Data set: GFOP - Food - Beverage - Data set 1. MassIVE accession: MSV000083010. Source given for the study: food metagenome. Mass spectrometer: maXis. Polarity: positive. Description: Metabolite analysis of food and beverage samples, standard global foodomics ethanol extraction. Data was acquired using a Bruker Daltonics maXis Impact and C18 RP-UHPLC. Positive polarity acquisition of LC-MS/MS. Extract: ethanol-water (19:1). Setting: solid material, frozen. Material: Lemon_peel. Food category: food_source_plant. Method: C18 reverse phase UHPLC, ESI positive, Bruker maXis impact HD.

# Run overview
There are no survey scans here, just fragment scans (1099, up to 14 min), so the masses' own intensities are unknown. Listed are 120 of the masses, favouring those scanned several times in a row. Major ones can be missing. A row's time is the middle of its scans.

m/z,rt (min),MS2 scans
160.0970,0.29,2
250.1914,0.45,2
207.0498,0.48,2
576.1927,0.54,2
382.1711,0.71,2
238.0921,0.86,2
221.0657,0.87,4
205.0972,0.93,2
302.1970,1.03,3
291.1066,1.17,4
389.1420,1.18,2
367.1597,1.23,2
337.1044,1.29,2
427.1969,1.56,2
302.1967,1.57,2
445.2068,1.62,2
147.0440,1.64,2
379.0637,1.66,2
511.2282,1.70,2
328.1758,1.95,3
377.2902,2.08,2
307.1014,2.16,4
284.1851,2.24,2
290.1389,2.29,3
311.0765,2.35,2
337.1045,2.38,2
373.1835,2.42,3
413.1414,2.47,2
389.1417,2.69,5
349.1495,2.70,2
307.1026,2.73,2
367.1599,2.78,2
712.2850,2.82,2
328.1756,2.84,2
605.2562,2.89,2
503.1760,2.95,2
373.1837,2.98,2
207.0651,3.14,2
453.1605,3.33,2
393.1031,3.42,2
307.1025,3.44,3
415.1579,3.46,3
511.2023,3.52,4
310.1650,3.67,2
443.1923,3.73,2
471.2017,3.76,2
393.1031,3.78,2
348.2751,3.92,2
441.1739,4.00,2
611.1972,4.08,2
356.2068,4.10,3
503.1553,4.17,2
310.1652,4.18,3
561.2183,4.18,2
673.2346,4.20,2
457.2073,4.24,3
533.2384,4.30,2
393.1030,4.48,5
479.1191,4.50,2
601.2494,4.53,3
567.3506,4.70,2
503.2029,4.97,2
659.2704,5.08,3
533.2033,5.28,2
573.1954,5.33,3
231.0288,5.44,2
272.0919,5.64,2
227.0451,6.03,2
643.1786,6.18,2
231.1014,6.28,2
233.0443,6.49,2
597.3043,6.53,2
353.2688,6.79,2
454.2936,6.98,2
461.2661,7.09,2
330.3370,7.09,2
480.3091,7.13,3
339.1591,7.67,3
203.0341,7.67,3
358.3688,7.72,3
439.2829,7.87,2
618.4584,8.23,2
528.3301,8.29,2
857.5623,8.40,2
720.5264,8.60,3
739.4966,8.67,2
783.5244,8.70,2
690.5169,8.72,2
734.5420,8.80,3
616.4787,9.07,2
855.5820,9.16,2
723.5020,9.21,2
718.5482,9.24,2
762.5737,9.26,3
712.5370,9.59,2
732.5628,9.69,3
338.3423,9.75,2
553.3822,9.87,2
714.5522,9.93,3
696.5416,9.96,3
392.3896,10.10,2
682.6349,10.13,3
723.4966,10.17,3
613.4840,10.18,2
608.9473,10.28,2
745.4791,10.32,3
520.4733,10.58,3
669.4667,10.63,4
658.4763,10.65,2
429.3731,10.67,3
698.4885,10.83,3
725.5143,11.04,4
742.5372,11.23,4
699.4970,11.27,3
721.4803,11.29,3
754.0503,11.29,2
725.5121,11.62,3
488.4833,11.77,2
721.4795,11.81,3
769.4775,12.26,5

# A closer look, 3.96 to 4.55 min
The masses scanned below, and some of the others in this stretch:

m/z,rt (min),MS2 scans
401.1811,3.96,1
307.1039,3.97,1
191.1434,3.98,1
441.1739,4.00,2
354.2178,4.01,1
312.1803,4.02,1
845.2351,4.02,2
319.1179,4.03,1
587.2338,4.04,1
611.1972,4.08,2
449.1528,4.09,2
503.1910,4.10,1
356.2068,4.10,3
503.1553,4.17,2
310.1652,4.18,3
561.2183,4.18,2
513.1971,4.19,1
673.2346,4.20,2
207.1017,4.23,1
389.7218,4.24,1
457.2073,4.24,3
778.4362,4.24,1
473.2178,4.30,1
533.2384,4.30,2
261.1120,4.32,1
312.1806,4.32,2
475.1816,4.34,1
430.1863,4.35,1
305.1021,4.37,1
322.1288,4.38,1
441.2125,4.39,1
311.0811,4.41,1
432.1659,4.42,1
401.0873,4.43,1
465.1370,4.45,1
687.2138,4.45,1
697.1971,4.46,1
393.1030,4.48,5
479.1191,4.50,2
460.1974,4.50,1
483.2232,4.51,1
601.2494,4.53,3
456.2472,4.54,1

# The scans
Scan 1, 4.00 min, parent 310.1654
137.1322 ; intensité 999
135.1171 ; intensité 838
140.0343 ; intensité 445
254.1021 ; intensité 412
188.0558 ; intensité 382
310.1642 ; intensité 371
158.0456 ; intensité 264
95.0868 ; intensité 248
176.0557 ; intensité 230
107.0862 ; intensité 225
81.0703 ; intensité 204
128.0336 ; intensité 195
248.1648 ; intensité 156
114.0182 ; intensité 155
Ion formula probably C16H24NO5+.
Peak assignments: 310.1642 C16H24NO5+ precursor; 254.1021 C12H16NO5+ (C4H8 lost); 248.1648 C15H22NO2+ (CH2O3 lost); 188.0558 C7H10NO5+; 176.0557 C6H10NO5+; 158.0456 C6H8NO4+; 140.0343 C6H6NO3+; 137.1322 C10H17+; 135.1171 C10H15+; 128.0336 C5H6NO3+; 114.0182 C4H4NO3+; 107.0862 C8H11+; 81.0703 C6H9+

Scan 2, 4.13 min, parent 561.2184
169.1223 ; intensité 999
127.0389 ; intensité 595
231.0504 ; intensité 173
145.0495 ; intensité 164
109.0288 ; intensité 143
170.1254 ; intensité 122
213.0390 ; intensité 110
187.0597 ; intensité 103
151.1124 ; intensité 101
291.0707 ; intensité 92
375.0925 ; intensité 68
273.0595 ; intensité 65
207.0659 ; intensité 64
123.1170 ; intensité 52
Likely formula C25H36O14 ([M+H]+, ion C25H37O14+).
Peak assignments: 375.0925 C15H19O11+; 291.0707 C11H15O9+; 231.0504 C9H11O7+; 213.0390 C9H9O6+; 207.0659 C11H11O4+; 187.0597 C8H11O5+; 169.1223 C10H17O2+; 151.1124 C10H15O+; 145.0495 C6H9O4+; 127.0389 C6H7O3+; 123.1170 C9H15+; 109.0288 C6H5O2+

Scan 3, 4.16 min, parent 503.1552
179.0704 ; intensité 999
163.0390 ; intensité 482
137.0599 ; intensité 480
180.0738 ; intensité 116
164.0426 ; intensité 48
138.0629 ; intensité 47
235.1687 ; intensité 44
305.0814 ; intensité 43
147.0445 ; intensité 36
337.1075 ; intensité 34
Likely formula C25H26O11 ([M+H]+, ion C25H27O11+).
Peak assignments: 305.0814 C19H13O4+; 179.0704 C10H11O3+; 163.0390 C9H7O3+; 137.0599 C8H9O2+

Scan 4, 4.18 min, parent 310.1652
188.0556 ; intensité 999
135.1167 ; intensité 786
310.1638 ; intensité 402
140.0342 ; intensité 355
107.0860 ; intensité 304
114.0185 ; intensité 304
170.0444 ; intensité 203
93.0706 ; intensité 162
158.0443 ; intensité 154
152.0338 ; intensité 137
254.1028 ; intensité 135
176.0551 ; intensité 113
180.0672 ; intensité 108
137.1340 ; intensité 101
Ion formula C16H24NO5+; adduct and structure open. Likely class: Carboxylic acids and derivatives.
Peak assignments: 310.1638 C16H24NO5+ precursor; 254.1028 C12H16NO5+ (C4H8 lost); 188.0556 C7H10NO5+; 176.0551 C6H10NO5+; 170.0444 C7H8NO4+; 158.0443 C6H8NO4+; 152.0338 C7H6NO3+; 140.0342 C6H6NO3+; 135.1167 C10H15+; 114.0185 C4H4NO3+; 107.0860 C8H11+; 93.0706 C7H9+

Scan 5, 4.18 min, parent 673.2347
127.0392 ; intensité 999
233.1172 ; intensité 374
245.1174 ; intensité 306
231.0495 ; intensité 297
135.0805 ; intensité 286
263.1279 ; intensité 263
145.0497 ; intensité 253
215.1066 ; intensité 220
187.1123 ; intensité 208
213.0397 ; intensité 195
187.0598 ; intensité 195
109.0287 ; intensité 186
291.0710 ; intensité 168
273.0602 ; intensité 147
Likely formula C30H40O17 ([M+H]+, ion C30H41O17+).
Peak assignments: 291.0710 C11H15O9+; 273.0602 C11H13O8+; 263.1279 C15H19O4+; 245.1174 C15H17O3+; 233.1172 C14H17O3+; 231.0495 C9H11O7+; 215.1066 C14H15O2+; 213.0397 C9H9O6+; 187.1123 C13H15O+; 187.0598 C8H11O5+; 145.0497 C6H9O4+; 135.0805 C9H11O+; 127.0392 C6H7O3+; 109.0287 C6H5O2+

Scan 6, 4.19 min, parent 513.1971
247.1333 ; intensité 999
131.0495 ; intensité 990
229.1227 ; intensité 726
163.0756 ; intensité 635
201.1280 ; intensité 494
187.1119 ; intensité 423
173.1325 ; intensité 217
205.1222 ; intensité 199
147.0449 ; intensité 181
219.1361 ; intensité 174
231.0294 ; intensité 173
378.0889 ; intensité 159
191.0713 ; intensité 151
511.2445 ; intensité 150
Likely formula C24H32O12 ([M+H]+, ion C24H33O12+).
Peak assignments: 247.1333 C15H19O3+; 231.0294 C12H7O5+; 229.1227 C15H17O2+; 205.1222 C13H17O2+; 201.1280 C14H17O+; 191.0713 C11H11O3+; 187.1119 C13H15O+; 173.1325 C13H17+; 163.0756 C10H11O2+; 147.0449 C9H7O2+; 131.0495 C9H7O+

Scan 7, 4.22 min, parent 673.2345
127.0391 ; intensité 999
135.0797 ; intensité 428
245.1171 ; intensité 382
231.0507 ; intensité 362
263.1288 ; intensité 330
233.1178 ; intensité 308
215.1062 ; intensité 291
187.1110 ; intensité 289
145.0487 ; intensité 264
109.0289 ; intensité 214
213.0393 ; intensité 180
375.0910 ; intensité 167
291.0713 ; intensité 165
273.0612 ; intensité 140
Likely formula C30H40O17 ([M+H]+, ion C30H41O17+).
Peak assignments: 291.0713 C11H15O9+; 273.0612 C11H13O8+; 263.1288 C15H19O4+; 245.1171 C15H17O3+; 233.1178 C14H17O3+; 231.0507 C9H11O7+; 215.1062 C14H15O2+; 213.0393 C9H9O6+; 187.1110 C13H15O+; 135.0797 C9H11O+; 127.0391 C6H7O3+; 109.0289 C6H5O2+

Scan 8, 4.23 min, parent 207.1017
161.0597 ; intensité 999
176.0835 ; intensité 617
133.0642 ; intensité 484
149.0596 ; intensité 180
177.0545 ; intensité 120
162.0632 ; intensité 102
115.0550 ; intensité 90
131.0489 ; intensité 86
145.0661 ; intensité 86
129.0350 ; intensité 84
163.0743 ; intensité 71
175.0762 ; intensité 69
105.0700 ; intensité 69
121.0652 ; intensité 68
Ion formula C12H15O3+; adduct and structure open.
Peak assignments: 177.0545 C10H9O3+ (C2H6 lost); 176.0835 C11H12O2+•; 175.0762 C11H11O2+ (CH4O lost); 161.0597 C10H9O2+ (C2H6O lost); 149.0596 C9H9O2+ (C3H6O lost); 133.0642 C9H9O+ (C3H6O2 lost); 131.0489 C9H7O+ (C3H8O2 lost); 121.0652 C8H9O+ (C4H6O2 lost); 115.0550 C9H7+ (C3H8O3 lost); 105.0700 C8H9+

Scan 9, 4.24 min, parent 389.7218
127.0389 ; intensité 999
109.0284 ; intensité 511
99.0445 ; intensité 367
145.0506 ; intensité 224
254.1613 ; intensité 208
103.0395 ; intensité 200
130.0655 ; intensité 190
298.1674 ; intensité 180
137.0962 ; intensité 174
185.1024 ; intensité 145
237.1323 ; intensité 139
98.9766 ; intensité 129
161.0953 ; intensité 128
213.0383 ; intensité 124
Low-mass fragments fit 137.0962 C9H13O+, 130.0655 C9H8N+, 127.0389 C6H7O3+, 109.0284 C6H5O2+, 103.0395 C4H7O3+, 99.0445 C5H7O2+. Possible markers: 130.0655 (indole methylene).

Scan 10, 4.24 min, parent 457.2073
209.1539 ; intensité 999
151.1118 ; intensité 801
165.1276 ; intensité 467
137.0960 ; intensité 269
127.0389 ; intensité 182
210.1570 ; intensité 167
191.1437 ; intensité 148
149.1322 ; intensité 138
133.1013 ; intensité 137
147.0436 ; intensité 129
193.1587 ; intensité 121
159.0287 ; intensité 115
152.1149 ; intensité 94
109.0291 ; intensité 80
Ion formula C22H33O10+; adduct and structure open. Likely class: Fatty Acyls.
Peak assignments: 209.1539 C13H21O2+; 193.1587 C13H21O+; 191.1437 C13H19O+; 165.1276 C11H17O+; 159.0287 C6H7O5+; 151.1118 C10H15O+; 149.1322 C11H17+; 147.0436 C9H7O2+; 137.0960 C9H13O+; 133.1013 C10H13+; 127.0389 C6H7O3+; 109.0291 C6H5O2+

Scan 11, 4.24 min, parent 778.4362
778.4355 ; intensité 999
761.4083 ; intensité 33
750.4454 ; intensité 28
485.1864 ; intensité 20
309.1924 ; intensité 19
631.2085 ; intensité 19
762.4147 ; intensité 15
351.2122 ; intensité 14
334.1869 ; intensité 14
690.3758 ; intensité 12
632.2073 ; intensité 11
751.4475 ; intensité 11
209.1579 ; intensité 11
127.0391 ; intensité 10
Likely formula C38H55N11O7 ([M+H]+, ion C38H56N11O7+). Likely class: Carboxylic acids and derivatives. A better scan would help confirm this.
Peak assignments: 778.4355 C38H56N11O7+ precursor; 762.4147 C38H54N10O7+•; 761.4083 C38H53N10O7+ (NH3 lost); 485.1864 C19H23N11O5+•; 309.1924 C15H25N4O3+; 127.0391 C6H7O3+

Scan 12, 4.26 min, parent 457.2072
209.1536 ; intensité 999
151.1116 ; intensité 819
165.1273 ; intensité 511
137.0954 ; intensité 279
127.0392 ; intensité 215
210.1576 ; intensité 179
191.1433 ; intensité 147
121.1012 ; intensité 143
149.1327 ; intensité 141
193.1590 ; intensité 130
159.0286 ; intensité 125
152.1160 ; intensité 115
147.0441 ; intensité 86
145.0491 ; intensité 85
Ion formula C22H33O10+; adduct and structure open. Likely class: Fatty Acyls.
Peak assignments: 209.1536 C13H21O2+; 193.1590 C13H21O+; 191.1433 C13H19O+; 165.1273 C11H17O+; 159.0286 C6H7O5+; 151.1116 C10H15O+; 149.1327 C11H17+; 147.0441 C9H7O2+; 145.0491 C6H9O4+; 137.0954 C9H13O+; 127.0392 C6H7O3+; 121.1012 C9H13+

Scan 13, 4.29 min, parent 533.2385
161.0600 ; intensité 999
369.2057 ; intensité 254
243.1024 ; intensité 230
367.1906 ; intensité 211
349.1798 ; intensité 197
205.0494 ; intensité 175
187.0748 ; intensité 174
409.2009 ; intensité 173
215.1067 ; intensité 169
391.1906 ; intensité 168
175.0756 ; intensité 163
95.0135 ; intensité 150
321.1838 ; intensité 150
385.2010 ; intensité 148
Ion formula C28H37O10+; adduct and structure open.
Peak assignments: 409.2009 C25H29O5+; 391.1906 C25H27O4+; 385.2010 C23H29O5+; 369.2057 C23H29O4+; 367.1906 C23H27O4+; 349.1798 C23H25O3+; 243.1024 C15H15O3+; 215.1067 C14H15O2+; 205.0494 C11H9O4+; 187.0748 C12H11O2+; 175.0756 C11H11O2+; 161.0600 C10H9O2+; 95.0135 C5H3O2+

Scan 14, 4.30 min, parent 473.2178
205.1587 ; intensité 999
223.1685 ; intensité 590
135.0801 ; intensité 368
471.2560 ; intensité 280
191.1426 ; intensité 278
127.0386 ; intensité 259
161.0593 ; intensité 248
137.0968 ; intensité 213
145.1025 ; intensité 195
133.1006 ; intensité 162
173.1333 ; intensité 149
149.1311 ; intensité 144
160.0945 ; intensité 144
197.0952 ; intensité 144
Low-mass fragments fit 173.1333 C13H17+, 137.0968 C9H13O+.

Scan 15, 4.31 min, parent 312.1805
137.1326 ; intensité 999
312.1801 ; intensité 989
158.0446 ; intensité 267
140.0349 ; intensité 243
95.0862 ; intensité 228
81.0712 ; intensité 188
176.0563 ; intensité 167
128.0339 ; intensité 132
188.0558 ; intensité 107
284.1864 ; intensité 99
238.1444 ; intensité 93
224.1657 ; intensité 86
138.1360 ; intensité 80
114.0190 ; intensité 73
Likely formula C16H25NO5 ([M+H]+, ion C16H26NO5+).
Peak assignments: 312.1801 C16H26NO5+ precursor; 284.1864 C15H26NO4+ (CO lost); 238.1444 C13H20NO3+ (C3H6O2 lost); 224.1657 C13H22NO2+ (C3H4O3 lost); 188.0558 C7H10NO5+; 176.0563 C6H10NO5+; 158.0446 C6H8NO4+; 140.0349 C6H6NO3+; 137.1326 C10H17+; 128.0339 C5H6NO3+; 114.0190 C4H4NO3+; 95.0862 C7H11+

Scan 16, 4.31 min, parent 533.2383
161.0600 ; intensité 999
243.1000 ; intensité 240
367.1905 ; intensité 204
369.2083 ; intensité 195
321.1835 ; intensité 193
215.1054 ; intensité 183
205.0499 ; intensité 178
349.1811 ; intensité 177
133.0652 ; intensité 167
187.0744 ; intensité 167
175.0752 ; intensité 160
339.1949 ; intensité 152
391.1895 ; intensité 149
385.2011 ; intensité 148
[M+H]+ of C28H36O10; a weak lead is Nomilinic acid, CC(=O)OC(CC(=O)O)C1(C)C(C(C)(C)O)CC(=O)C2(C)C1CCC1(C)C(c3ccoc3)OC(=O)C3OC312 or something close to it.
Peak assignments: 391.1895 C25H27O4+; 385.2011 C23H29O5+; 367.1905 C23H27O4+; 349.1811 C23H25O3+; 339.1949 C22H27O3+; 205.0499 C11H9O4+; 175.0752 C11H11O2+; 161.0600 C10H9O2+; 133.0652 C9H9O+
Chance of each structure for C28H36O10 [M+H]+: Nomilinic acid, CC(=O)OC(CC(=O)O)C1(C)C(C(C)(C)O)CC(=O)C2(C)C1CCC1(C)C(c3ccoc3)OC(=O)C3OC312: 46%; CC(=O)OC(C)(C)C1C(=O)CC2(C)C(CCC3(C)C(c4ccoc4)OC(=O)C4OC432)C1(C)C(O)CC(=O)O: 6%; CC(=O)OC1CC2C(C)(C)OC(=O)CC(O)C2(C)C2C(O)CC3(C)C(c4ccoc4)OC(=O)C4OC43C12C: 5%; not listed: 43%

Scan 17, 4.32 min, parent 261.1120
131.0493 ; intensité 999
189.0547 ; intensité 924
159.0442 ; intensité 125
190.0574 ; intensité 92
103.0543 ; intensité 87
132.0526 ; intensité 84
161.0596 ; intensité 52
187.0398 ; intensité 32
Likely formula C15H16O4 ([M+H]+, ion C15H17O4+). Likely class: Coumarins and derivatives.
Peak assignments: 189.0547 C11H9O3+ (C4H8O lost); 161.0596 C10H9O2+; 159.0442 C10H7O2+; 131.0493 C9H7O+; 103.0543 C8H7+
Chance of each structure: Meranzin, COc1ccc2ccc(=O)oc2c1CC(O)C(C)(C)O as [M+H-H2O]+: 13%; Isomeranzin, COc1ccc2ccc(=O)oc2c1CC(=O)C(C)C as [M+H]+: 9%; Meranzin, COc1ccc2ccc(=O)oc2c1CC1OC1(C)C as [M+H]+: 8%; not listed: 70%

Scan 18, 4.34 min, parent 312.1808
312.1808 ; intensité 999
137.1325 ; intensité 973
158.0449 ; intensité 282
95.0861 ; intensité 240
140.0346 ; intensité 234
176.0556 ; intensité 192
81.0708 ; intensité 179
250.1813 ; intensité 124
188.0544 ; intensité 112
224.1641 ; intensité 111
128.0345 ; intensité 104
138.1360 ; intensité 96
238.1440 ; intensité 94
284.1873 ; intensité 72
Likely formula C16H25NO5 ([M+H]+, ion C16H26NO5+).
Peak assignments: 312.1808 C16H26NO5+ precursor; 250.1813 C15H24NO2+ (CH2O3 lost); 238.1440 C13H20NO3+ (C3H6O2 lost); 224.1641 C13H22NO2+ (C3H4O3 lost); 176.0556 C6H10NO5+; 158.0449 C6H8NO4+; 140.0346 C6H6NO3+; 137.1325 C10H17+; 128.0345 C5H6NO3+; 95.0861 C7H11+; 81.0708 C6H9+

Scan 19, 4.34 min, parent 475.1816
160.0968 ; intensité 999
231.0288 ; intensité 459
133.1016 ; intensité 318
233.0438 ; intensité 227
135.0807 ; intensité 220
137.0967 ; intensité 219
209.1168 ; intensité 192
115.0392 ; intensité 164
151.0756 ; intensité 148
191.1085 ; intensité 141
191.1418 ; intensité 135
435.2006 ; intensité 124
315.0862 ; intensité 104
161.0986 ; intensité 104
Precursor loses C12H20O10 to 151.0756. Low-mass fragments fit 160.0968 C7H14NO3+, 137.0967 C9H13O+, 135.0807 C9H11O+, 133.1016 C10H13+, 115.0392 C5H7O3+.

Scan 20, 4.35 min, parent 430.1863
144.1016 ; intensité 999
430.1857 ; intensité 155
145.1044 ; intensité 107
Ion formula probably C23H28NO7+.
Peak assignments: 430.1857 C23H28NO7+ precursor; 144.1016 C7H14NO2+

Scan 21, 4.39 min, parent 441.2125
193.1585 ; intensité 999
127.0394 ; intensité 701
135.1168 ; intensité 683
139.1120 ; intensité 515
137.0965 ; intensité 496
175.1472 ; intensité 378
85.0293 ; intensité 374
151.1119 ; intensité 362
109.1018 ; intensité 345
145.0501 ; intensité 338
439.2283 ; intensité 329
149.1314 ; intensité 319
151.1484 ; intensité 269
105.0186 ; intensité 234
Likely formula C22H32O9 ([M+H]+, ion C22H33O9+).
Peak assignments: 193.1585 C13H21O+; 151.1484 C11H19+; 151.1119 C10H15O+; 145.0501 C6H9O4+; 139.1120 C9H15O+; 137.0965 C9H13O+; 135.1168 C10H15+; 127.0394 C6H7O3+; 109.1018 C8H13+; 105.0186 C3H5O4+; 85.0293 C4H5O2+

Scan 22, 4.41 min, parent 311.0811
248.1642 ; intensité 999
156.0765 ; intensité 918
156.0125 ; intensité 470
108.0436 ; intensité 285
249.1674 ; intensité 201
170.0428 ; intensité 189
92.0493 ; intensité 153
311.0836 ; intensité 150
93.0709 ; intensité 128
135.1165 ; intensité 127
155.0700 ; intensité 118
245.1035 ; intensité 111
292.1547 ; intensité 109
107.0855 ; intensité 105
Ion formula C12H15N4O4S+; adduct and structure open. Likely class: Benzene and substituted derivatives.
Peak assignments: 311.0836 C12H15N4O4S+ precursor; 245.1035 C12H13N4O2+ (H2O2S lost); 170.0428 C5H6N4O3+•; 156.0765 C6H10N3O2+; 155.0700 C8H11O3+; 135.1165 C10H15+; 108.0436 C6H6NO+; 107.0855 C8H11+; 93.0709 C7H9+; 92.0493 C6H6N+

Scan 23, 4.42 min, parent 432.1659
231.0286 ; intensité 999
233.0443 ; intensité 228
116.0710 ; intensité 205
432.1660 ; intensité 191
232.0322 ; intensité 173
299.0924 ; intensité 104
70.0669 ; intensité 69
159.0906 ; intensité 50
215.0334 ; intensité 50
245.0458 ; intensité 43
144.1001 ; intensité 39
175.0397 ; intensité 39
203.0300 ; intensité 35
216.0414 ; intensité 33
Ion formula probably C22H26NO8+.
Peak assignments: 432.1660 C22H26NO8+ precursor; 299.0924 C17H15O5+; 233.0443 C12H9O5+; 231.0286 C12H7O5+; 215.0334 C12H7O4+; 116.0710 C5H10NO2+

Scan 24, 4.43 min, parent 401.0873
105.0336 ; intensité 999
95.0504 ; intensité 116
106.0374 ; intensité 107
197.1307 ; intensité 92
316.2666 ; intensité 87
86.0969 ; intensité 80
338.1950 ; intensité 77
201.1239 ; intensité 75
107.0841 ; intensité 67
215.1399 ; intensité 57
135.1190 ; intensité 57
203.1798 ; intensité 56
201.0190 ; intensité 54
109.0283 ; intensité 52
Low-mass fragments fit 109.0283 C6H5O2+, 86.0969 C5H12N+.

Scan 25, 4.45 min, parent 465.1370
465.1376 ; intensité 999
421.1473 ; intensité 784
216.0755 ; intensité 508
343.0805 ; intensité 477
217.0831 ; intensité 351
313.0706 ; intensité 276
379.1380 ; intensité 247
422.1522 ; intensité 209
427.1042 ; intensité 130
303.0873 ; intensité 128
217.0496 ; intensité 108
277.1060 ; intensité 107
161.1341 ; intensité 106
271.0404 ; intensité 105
Ion formula probably C20H26NaO11+.
Peak assignments: 465.1376 C20H26NaO11+ precursor; 421.1473 C19H26NaO9+ (CO2 lost); 313.0706 C17H13O6+; 303.0873 C16H15O6+; 217.0831 C11H14NaO3+; 217.0496 C12H9O4+; 216.0755 C11H13NaO3+•

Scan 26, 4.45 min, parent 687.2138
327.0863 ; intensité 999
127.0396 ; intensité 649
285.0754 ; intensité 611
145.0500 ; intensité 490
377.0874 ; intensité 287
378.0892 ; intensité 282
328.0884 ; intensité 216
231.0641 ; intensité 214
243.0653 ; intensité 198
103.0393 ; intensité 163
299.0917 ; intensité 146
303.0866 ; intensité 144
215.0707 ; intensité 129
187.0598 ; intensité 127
Ion formula probably C30H39O18+.
Peak assignments: 377.0874 C18H17O9+; 327.0863 C18H15O6+; 303.0866 C16H15O6+; 299.0917 C17H15O5+; 285.0754 C16H13O5+; 243.0653 C14H11O4+; 215.0707 C13H11O3+; 187.0598 C8H11O5+; 145.0500 C6H9O4+; 127.0396 C6H7O3+; 103.0393 C4H7O3+

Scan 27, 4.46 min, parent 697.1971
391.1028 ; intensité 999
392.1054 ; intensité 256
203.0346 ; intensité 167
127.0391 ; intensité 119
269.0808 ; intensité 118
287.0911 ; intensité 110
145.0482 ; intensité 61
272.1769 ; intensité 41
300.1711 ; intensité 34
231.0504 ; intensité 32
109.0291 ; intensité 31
[M+H]+ of C31H36O18; a weak lead is COc1cc(-c2oc3c(OC)c(O)c(OC)c(OC)c3c(=O)c2OC2OC(COC(=O)CC(C)(O)CC(=O)O)C(O)C(O)C2O)ccc1O or something close to it.
Peak assignments: 391.1028 C19H19O9+; 287.0911 C16H15O5+; 269.0808 C16H13O4+; 203.0346 C11H7O4+; 127.0391 C6H7O3+
Chance of each structure for C31H36O18 [M+H]+: COc1cc(-c2oc3c(OC)c(O)c(OC)c(OC)c3c(=O)c2OC2OC(COC(=O)CC(C)(O)CC(=O)O)C(O)C(O)C2O)ccc1O: 37%; not listed: 63%

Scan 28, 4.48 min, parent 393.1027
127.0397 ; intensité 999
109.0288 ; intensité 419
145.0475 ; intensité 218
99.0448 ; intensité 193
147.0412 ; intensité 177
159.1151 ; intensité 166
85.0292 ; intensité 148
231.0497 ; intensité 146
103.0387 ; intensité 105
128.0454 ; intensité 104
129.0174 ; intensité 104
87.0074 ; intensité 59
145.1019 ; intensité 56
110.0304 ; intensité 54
Ion formula C15H21O12+; adduct and structure open.
Peak assignments: 231.0497 C9H11O7+; 145.1019 C11H13+; 129.0174 C5H5O4+; 127.0397 C6H7O3+; 109.0288 C6H5O2+; 103.0387 C4H7O3+; 99.0448 C5H7O2+; 87.0074 C3H3O3+; 85.0292 C4H5O2+

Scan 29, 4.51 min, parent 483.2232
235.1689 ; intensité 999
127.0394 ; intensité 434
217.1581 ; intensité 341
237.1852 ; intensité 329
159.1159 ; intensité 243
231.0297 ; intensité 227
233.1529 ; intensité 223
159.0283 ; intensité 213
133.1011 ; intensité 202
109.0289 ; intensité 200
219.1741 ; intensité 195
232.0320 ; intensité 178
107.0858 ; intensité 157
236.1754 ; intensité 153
Likely formula C24H34O10 ([M+H]+, ion C24H35O10+). Likely class: Prenol lipids. A better scan would help confirm this.
Peak assignments: 237.1852 C15H25O2+; 235.1689 C15H23O2+; 233.1529 C15H21O2+; 231.0297 C12H7O5+; 219.1741 C15H23O+; 217.1581 C15H21O+; 159.0283 C6H7O5+; 133.1011 C10H13+; 127.0394 C6H7O3+; 109.0289 C6H5O2+; 107.0858 C8H11+

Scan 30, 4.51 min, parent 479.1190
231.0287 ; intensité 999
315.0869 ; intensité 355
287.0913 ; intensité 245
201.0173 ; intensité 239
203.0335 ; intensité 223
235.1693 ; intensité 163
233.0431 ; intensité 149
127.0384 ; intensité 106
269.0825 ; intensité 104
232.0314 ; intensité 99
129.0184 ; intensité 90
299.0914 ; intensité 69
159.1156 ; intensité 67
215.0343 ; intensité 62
Ion formula probably C22H23O12+.
Peak assignments: 315.0869 C17H15O6+; 299.0914 C17H15O5+; 287.0913 C16H15O5+; 231.0287 C12H7O5+; 215.0343 C12H7O4+; 203.0335 C11H7O4+; 129.0184 C5H5O4+; 127.0384 C6H7O3+

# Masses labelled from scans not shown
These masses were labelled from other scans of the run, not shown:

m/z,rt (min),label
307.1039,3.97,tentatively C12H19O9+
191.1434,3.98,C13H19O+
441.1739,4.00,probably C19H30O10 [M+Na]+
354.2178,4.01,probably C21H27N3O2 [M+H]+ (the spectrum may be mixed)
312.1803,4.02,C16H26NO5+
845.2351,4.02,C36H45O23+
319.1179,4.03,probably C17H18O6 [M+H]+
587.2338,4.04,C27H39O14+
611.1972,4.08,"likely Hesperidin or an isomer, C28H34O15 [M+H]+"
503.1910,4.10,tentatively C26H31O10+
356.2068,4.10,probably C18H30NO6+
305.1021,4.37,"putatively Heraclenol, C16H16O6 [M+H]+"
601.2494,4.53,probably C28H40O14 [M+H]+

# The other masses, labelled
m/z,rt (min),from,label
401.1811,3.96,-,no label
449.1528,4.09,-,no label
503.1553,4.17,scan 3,probably C25H26O11 [M+H]+
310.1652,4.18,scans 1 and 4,tentatively C16H24NO5+
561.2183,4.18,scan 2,probably C25H36O14 [M+H]+
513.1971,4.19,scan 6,probably C24H32O12 [M+H]+
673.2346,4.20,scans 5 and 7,probably C30H40O17 [M+H]+
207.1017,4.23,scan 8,C12H15O3+
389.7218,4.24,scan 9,no label
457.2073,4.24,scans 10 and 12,C22H33O10+
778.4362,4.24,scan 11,probably C38H55N11O7 [M+H]+
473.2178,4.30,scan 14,no label
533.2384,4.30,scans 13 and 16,"tentatively Nomilinic acid or an isomer, C28H36O10 [M+H]+"
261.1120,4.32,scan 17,probably C15H16O4 [M+H]+
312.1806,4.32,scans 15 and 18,probably C16H25NO5 [M+H]+
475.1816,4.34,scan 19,no label
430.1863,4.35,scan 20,tentatively C23H28NO7+
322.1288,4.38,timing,probably [M+NH4]+ of the molecule that gives 305.1021 (putatively Heraclenol)
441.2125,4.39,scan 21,probably C22H32O9 [M+H]+
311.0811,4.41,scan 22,C12H15N4O4S+
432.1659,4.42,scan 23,tentatively C22H26NO8+
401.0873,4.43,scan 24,no label
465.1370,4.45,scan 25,tentatively C20H26NaO11+
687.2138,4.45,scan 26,tentatively C30H39O18+
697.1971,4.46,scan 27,"tentatively COc1cc(-c2oc3c(OC)c(O)c(OC)c(OC)c3c(=O)c2OC2OC(COC(=O)CC(C)(O)CC(=O)O)C(O)C(O)C2O)ccc1O or an isomer, C31H36O18 [M+H]+"
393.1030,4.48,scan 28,C15H21O12+
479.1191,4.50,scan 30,tentatively C22H23O12+
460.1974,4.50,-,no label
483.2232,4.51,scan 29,probably C24H34O10 [M+H]+
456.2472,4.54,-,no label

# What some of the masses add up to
- At 4.37 min, 2 masses probably come from one molecule, putatively Heraclenol (C16H16O6): 305.1021 [M+H]+ and 322.1288 [M+NH4]+.